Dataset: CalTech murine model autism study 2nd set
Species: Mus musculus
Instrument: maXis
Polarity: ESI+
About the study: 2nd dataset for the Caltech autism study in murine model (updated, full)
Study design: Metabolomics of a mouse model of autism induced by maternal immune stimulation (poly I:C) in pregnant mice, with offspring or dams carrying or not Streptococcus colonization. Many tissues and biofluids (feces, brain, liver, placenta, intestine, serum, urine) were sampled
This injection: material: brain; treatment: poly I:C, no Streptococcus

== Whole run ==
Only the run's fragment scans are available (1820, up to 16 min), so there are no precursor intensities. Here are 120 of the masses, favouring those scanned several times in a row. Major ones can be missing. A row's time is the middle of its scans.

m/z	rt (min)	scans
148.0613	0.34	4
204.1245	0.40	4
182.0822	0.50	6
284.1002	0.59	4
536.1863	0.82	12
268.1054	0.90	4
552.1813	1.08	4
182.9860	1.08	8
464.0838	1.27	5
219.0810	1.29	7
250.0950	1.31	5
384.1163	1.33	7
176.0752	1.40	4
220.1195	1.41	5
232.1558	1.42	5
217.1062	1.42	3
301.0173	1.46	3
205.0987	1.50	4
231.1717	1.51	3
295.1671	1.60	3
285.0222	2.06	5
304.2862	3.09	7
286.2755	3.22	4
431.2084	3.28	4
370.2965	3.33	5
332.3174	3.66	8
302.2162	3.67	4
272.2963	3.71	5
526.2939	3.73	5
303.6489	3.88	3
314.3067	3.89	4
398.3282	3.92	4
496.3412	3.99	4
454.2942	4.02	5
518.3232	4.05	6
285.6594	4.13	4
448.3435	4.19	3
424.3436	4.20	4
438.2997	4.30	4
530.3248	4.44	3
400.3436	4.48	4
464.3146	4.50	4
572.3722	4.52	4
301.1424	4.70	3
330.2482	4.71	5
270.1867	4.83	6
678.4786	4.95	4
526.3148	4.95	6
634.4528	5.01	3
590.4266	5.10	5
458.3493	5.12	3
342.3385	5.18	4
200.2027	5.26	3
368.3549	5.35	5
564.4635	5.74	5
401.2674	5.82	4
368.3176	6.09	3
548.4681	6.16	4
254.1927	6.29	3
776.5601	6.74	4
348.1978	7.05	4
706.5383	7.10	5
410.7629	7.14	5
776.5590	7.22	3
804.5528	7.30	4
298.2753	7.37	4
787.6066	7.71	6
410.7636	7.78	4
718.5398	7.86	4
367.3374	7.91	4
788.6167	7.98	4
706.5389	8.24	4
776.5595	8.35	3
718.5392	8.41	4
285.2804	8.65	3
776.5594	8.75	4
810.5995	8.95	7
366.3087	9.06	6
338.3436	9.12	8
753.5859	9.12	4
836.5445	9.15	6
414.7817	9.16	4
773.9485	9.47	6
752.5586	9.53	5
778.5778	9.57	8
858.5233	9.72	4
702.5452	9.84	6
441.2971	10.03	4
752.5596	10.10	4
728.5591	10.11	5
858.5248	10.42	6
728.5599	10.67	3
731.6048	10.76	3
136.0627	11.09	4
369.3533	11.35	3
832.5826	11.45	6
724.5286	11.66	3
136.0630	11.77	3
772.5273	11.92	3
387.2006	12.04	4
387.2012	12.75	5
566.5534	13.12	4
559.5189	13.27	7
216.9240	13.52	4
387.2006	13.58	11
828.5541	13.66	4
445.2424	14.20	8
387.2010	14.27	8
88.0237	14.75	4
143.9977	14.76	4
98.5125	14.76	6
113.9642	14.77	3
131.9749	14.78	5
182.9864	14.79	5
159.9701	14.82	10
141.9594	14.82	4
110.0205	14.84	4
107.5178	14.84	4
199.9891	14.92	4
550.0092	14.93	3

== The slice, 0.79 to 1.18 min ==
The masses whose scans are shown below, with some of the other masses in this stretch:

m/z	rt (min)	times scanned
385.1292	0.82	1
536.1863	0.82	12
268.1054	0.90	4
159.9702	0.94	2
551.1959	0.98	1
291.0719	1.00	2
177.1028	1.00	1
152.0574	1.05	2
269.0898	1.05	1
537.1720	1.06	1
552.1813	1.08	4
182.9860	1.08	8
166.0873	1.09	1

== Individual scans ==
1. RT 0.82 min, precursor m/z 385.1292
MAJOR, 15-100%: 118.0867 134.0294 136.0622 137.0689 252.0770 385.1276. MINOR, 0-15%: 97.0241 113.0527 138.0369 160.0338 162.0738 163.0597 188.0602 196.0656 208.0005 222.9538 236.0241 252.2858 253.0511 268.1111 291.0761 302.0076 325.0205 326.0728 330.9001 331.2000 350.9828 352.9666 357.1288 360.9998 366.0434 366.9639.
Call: Tentatively S-adenosylhomocysteine, Nc1ncnc2c1ncn2C1OC(CSCCC(N)C(=O)O)C(O)C1O (C14H20N6O5S, [M+H]+). Estimated probability 0.58. Likely class: 5'-deoxyribonucleosides.
Candidates for C14H20N6O5S [M+H]+, with the chance of each:
0.58 S-adenosylhomocysteine, Nc1ncnc2c1ncn2C1OC(CSCCC(N)C(=O)O)C(O)C1O
0.04 Nc1ncnc2c1ncn2C1OC(CSCCC(N)OC=O)C(O)C1O
0.04 Nc1ncnc2c1ncn2C1OC(C(S)CCC(N)C(=O)O)C(O)C1O
0.34 not listed
Peak formulas, by exact mass:
385.1276 C14H21N6O5S+ (precursor)
291.0761 C9H15N4O5S+ (loss of C5H6N2)
253.0511 C8H9N6O2S+ (loss of C6H12O3)
252.0770 C6H14N5O4S+ (loss of C8H7NO)
236.0241 C8H6N5O2S+ (loss of C6H15NO3)
188.0602 C5H10N5OS+ (loss of C9H11NO4)
118.0867 C5H12NO2+

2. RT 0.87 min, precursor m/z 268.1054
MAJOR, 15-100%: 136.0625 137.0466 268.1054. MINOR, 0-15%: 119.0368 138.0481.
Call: Likely Adenosine, Nc1ncnc2c1ncn2C1OC(CO)C(O)C1O (C10H13N5O4, [M+H]+). Estimated probability 0.84. Likely class: Purine nucleosides.
Candidates for C10H13N5O4 [M+H]+, with the chance of each:
0.84 Adenosine, Nc1ncnc2c1ncn2C1OC(CO)C(O)C1O
0.16 not listed
Peak formulas, by exact mass:
268.1054 C10H14N5O4+ (precursor)
137.0466 C5H5N4O+ (loss of C5H9NO3)
136.0625 C5H6N5+ protonated adenine

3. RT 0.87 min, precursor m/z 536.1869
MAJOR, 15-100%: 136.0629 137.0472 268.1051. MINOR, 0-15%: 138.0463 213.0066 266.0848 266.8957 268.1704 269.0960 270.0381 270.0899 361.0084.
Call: Tentative formulas, best first: C17H35N3O14P+, score 0.14.

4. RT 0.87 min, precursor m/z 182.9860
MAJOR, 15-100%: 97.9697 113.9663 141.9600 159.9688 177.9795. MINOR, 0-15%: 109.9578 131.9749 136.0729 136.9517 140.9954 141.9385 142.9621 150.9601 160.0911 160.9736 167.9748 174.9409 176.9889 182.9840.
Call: Likely inorganic or metal-containing ion. Estimated probability 0.80.

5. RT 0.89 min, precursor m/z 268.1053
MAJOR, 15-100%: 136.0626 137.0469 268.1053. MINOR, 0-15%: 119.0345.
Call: Likely Adenosine, Nc1ncnc2c1ncn2C1OC(CO)C(O)C1O (C10H13N5O4, [M+H]+). Estimated probability 0.84. Likely class: Purine nucleosides.
Candidates for C10H13N5O4 [M+H]+, with the chance of each:
0.84 Adenosine, Nc1ncnc2c1ncn2C1OC(CO)C(O)C1O
0.16 not listed
Peak formulas, by exact mass:
268.1053 C10H14N5O4+ (precursor)
137.0469 C5H5N4O+ (loss of C5H9NO3)
136.0626 C5H6N5+ protonated adenine

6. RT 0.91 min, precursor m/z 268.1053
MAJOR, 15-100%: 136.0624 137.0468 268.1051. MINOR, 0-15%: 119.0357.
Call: Likely Adenosine, Nc1ncnc2c1ncn2C1OC(CO)C(O)C1O (C10H13N5O4, [M+H]+). Estimated probability 0.84. Likely class: Purine nucleosides.
Candidates for C10H13N5O4 [M+H]+, with the chance of each:
0.84 Adenosine, Nc1ncnc2c1ncn2C1OC(CO)C(O)C1O
0.16 not listed
Peak formulas, by exact mass:
268.1051 C10H14N5O4+ (precursor)
137.0468 C5H5N4O+ (loss of C5H9NO3)
136.0624 C5H6N5+ protonated adenine

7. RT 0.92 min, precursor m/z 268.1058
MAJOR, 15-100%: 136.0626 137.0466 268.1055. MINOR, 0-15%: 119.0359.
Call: Likely Adenosine, Nc1ncnc2c1ncn2C1OC(CO)C(O)C1O (C10H13N5O4, [M+H]+). Estimated probability 0.84. Likely class: Purine nucleosides.
Candidates for C10H13N5O4 [M+H]+, with the chance of each:
0.84 Adenosine, Nc1ncnc2c1ncn2C1OC(CO)C(O)C1O
0.16 not listed
Peak formulas, by exact mass:
268.1055 C10H14N5O4+ (precursor)
137.0466 C5H5N4O+ (loss of C5H9NO3)
136.0626 C5H6N5+ protonated adenine

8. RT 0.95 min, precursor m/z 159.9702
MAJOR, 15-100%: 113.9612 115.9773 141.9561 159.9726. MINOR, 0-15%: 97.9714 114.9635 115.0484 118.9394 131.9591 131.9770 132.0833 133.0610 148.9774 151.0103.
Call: Likely inorganic or metal-containing ion. Estimated probability 0.80.

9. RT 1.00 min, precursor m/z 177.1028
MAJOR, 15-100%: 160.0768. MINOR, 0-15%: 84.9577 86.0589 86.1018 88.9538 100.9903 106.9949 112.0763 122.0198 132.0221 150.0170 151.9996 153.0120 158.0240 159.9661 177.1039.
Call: C10H13N2O+; most likely C10H12N2O as [M+H]+. No structure assigned. Estimated probability 0.91.
Peak formulas, by exact mass:
177.1039 C10H13N2O+ (precursor)
160.0768 C10H10NO+ (loss of NH3)
112.0763 C6H10NO+ (loss of C4H3N)

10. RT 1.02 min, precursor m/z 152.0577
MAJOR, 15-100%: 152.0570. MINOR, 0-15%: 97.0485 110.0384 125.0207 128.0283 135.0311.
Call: Ion formula C5H6N5O+; adduct and structure open.

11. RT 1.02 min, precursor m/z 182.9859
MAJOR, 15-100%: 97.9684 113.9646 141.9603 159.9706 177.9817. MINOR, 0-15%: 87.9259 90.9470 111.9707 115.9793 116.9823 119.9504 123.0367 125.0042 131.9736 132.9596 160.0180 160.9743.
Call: Likely inorganic or metal-containing ion. Estimated probability 0.80.

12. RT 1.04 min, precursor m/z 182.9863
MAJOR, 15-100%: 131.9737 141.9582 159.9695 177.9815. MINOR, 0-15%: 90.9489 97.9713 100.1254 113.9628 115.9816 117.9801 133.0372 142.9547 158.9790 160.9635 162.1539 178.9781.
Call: Likely inorganic or metal-containing ion. Estimated probability 0.80.

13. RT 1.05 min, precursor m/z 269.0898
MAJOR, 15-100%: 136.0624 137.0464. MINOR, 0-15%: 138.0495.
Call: Inosine, O=c1nc[nH]c2c1ncn2C1OC(CO)C(O)C1O; C10H12N4O5, [M+H]+. No standard was run. Estimated probability 0.91. Likely class: Purine nucleosides.
Candidates for C10H12N4O5 [M+H]+, with the chance of each:
0.91 Inosine, O=c1nc[nH]c2c1ncn2C1OC(CO)C(O)C1O
0.09 not listed
Peak formulas, by exact mass:
137.0464 C5H5N4O+ (*n1cnc2c(=O)nc[nH]c21)

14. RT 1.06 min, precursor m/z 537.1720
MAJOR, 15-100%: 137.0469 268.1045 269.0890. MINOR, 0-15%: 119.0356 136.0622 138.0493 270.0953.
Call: Elutes with scan 13, and together they fit one molecule, C10H12N4O5, as [M+H]+ there and [2M+H]+ here. The ion is then C20H25N8O10+.
Peak formulas, by exact mass:
137.0469 C5H5N4O+
136.0622 C5H6N5+

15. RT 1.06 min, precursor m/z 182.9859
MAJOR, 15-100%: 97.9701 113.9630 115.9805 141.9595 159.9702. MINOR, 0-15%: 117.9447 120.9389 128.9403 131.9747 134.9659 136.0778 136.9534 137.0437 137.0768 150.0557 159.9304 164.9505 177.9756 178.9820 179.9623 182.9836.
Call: Likely inorganic or metal-containing ion. Estimated probability 0.80.

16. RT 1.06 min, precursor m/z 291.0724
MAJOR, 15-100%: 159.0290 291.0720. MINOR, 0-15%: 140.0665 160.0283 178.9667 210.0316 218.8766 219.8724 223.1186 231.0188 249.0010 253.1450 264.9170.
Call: Comes out with scan 13, and together they fit one molecule, C10H12N4O5, as [M+H]+ there and [M+Na]+ here. Likely Inosine, O=c1nc[nH]c2c1ncn2C1OC(CO)C(O)C1O (C10H12N4O5, [M+Na]+). Estimated probability 0.83. Likely class: Purine nucleosides. Another ion of the same compound would help confirm this.

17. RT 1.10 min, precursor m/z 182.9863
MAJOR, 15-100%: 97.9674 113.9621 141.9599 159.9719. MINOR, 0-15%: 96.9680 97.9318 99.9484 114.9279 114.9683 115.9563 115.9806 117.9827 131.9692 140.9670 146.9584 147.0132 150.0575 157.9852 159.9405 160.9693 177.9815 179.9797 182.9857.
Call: Likely inorganic or metal-containing ion. Estimated probability 0.80.

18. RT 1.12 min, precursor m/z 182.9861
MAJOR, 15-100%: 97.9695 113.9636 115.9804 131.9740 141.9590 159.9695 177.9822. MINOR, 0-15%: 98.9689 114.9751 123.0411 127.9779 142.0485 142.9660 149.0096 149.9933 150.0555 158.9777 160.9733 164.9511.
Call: Likely inorganic or metal-containing ion. Estimated probability 0.80.

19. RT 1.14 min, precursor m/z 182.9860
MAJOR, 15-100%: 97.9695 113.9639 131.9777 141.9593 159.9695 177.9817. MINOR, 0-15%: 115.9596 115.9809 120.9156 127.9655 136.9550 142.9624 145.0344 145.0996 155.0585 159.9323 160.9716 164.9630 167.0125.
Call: Likely inorganic or metal-containing ion. Estimated probability 0.80.

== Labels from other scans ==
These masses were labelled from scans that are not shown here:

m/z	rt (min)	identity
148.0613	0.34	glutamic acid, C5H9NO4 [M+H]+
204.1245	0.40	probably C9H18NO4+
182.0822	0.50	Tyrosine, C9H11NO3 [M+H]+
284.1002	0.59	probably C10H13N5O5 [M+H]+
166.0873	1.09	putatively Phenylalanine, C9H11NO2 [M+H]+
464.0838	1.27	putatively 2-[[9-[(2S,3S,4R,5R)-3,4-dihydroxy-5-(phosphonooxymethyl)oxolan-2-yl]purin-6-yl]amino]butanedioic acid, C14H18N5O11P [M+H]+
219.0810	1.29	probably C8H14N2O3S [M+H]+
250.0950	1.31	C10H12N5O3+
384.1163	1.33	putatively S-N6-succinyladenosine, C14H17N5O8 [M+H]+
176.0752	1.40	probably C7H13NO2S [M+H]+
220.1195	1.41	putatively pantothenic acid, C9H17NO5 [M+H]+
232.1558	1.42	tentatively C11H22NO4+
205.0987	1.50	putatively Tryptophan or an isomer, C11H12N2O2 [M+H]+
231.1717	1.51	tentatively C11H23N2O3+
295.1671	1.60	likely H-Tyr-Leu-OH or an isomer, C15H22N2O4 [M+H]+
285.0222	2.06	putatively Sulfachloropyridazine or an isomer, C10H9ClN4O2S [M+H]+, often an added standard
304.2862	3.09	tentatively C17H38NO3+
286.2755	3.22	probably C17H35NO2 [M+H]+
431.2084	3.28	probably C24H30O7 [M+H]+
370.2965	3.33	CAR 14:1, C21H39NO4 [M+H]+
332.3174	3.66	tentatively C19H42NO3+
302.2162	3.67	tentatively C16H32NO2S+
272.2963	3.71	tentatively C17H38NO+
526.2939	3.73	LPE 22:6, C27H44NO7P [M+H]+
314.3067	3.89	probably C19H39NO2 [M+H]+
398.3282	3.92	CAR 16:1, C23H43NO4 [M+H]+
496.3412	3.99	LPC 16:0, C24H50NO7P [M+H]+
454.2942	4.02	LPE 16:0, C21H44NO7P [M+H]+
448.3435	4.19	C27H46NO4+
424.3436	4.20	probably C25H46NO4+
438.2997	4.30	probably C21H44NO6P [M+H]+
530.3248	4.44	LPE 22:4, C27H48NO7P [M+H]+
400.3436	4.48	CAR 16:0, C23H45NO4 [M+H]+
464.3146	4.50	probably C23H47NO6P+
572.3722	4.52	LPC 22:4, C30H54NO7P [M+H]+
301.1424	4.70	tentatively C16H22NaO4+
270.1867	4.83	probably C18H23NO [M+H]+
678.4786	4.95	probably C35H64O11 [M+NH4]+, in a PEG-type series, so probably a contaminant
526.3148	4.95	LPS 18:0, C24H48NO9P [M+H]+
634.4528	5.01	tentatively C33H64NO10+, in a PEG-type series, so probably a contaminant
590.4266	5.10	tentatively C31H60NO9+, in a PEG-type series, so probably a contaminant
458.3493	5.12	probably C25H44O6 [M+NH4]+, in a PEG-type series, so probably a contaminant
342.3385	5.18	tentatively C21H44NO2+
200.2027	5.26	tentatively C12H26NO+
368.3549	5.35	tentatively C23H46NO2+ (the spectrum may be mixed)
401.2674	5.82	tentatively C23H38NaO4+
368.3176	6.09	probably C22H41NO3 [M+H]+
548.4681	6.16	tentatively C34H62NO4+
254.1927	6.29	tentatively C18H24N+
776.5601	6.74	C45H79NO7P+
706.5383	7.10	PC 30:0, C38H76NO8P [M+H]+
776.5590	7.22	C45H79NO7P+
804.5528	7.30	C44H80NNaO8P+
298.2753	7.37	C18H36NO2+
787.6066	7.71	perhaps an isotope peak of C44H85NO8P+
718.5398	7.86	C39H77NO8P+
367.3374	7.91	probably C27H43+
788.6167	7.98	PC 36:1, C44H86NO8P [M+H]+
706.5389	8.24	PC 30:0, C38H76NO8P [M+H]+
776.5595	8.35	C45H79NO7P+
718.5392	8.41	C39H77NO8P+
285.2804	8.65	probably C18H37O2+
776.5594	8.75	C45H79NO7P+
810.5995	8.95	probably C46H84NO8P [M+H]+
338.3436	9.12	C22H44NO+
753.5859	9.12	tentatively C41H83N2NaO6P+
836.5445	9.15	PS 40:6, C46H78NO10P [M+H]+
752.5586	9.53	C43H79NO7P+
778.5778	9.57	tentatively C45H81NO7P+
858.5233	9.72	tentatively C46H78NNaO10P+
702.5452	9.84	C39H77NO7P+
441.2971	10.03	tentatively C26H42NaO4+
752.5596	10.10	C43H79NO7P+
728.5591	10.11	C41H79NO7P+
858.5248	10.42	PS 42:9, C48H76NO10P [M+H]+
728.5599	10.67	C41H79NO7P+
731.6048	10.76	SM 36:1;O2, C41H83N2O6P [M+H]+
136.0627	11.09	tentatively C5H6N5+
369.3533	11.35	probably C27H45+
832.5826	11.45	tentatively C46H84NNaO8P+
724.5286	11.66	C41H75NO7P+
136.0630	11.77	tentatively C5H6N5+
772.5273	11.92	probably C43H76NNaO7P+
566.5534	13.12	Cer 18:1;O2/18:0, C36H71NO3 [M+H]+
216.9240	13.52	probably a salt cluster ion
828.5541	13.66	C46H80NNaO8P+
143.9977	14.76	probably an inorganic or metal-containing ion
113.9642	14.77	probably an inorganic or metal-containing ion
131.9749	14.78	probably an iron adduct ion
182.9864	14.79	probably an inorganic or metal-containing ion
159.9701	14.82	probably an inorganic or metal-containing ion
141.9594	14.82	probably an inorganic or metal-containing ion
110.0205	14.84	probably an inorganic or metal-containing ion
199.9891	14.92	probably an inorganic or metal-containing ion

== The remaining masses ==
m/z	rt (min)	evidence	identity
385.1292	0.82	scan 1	tentatively S-adenosylhomocysteine, C14H20N6O5S [M+H]+
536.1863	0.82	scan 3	unassigned
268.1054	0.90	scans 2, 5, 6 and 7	likely Adenosine, C10H13N5O4 [M+H]+
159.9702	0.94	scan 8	probably an inorganic or metal-containing ion
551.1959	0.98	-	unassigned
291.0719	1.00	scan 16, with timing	probably [M+Na]+ of the molecule that gives 269.0898 (Inosine)
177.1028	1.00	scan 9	probably C10H12N2O [M+H]+
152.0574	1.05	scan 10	probably C5H6N5O+
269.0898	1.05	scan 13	Inosine, C10H12N4O5 [M+H]+
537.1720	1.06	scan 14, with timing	probably [2M+H]+ of the molecule that gives 269.0898 (Inosine)
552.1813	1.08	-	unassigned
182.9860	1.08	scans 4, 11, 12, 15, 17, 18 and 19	probably an inorganic or metal-containing ion
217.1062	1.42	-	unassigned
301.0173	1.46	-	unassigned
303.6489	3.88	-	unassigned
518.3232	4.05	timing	probably [M+Na]+ of the molecule that gives 496.3412 (LPC 16:0)
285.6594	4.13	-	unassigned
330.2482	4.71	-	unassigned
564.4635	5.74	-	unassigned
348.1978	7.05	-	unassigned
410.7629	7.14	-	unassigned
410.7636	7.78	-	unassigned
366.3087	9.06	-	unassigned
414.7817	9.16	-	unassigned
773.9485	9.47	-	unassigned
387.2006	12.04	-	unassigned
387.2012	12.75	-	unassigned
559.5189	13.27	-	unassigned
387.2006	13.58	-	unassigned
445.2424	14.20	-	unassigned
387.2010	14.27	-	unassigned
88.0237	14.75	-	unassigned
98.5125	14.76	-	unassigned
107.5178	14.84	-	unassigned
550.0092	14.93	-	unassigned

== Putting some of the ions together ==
- At 1.05 min, 3 masses probably come from one molecule, Inosine (C10H12N4O5): 269.0898 [M+H]+, 291.0719 [M+Na]+ and 537.1720 [2M+H]+.
- At 3.99 min, 2 masses probably come from one molecule, LPC 16:0 (C24H50NO7P): 496.3412 [M+H]+ and 518.3232 [M+Na]+.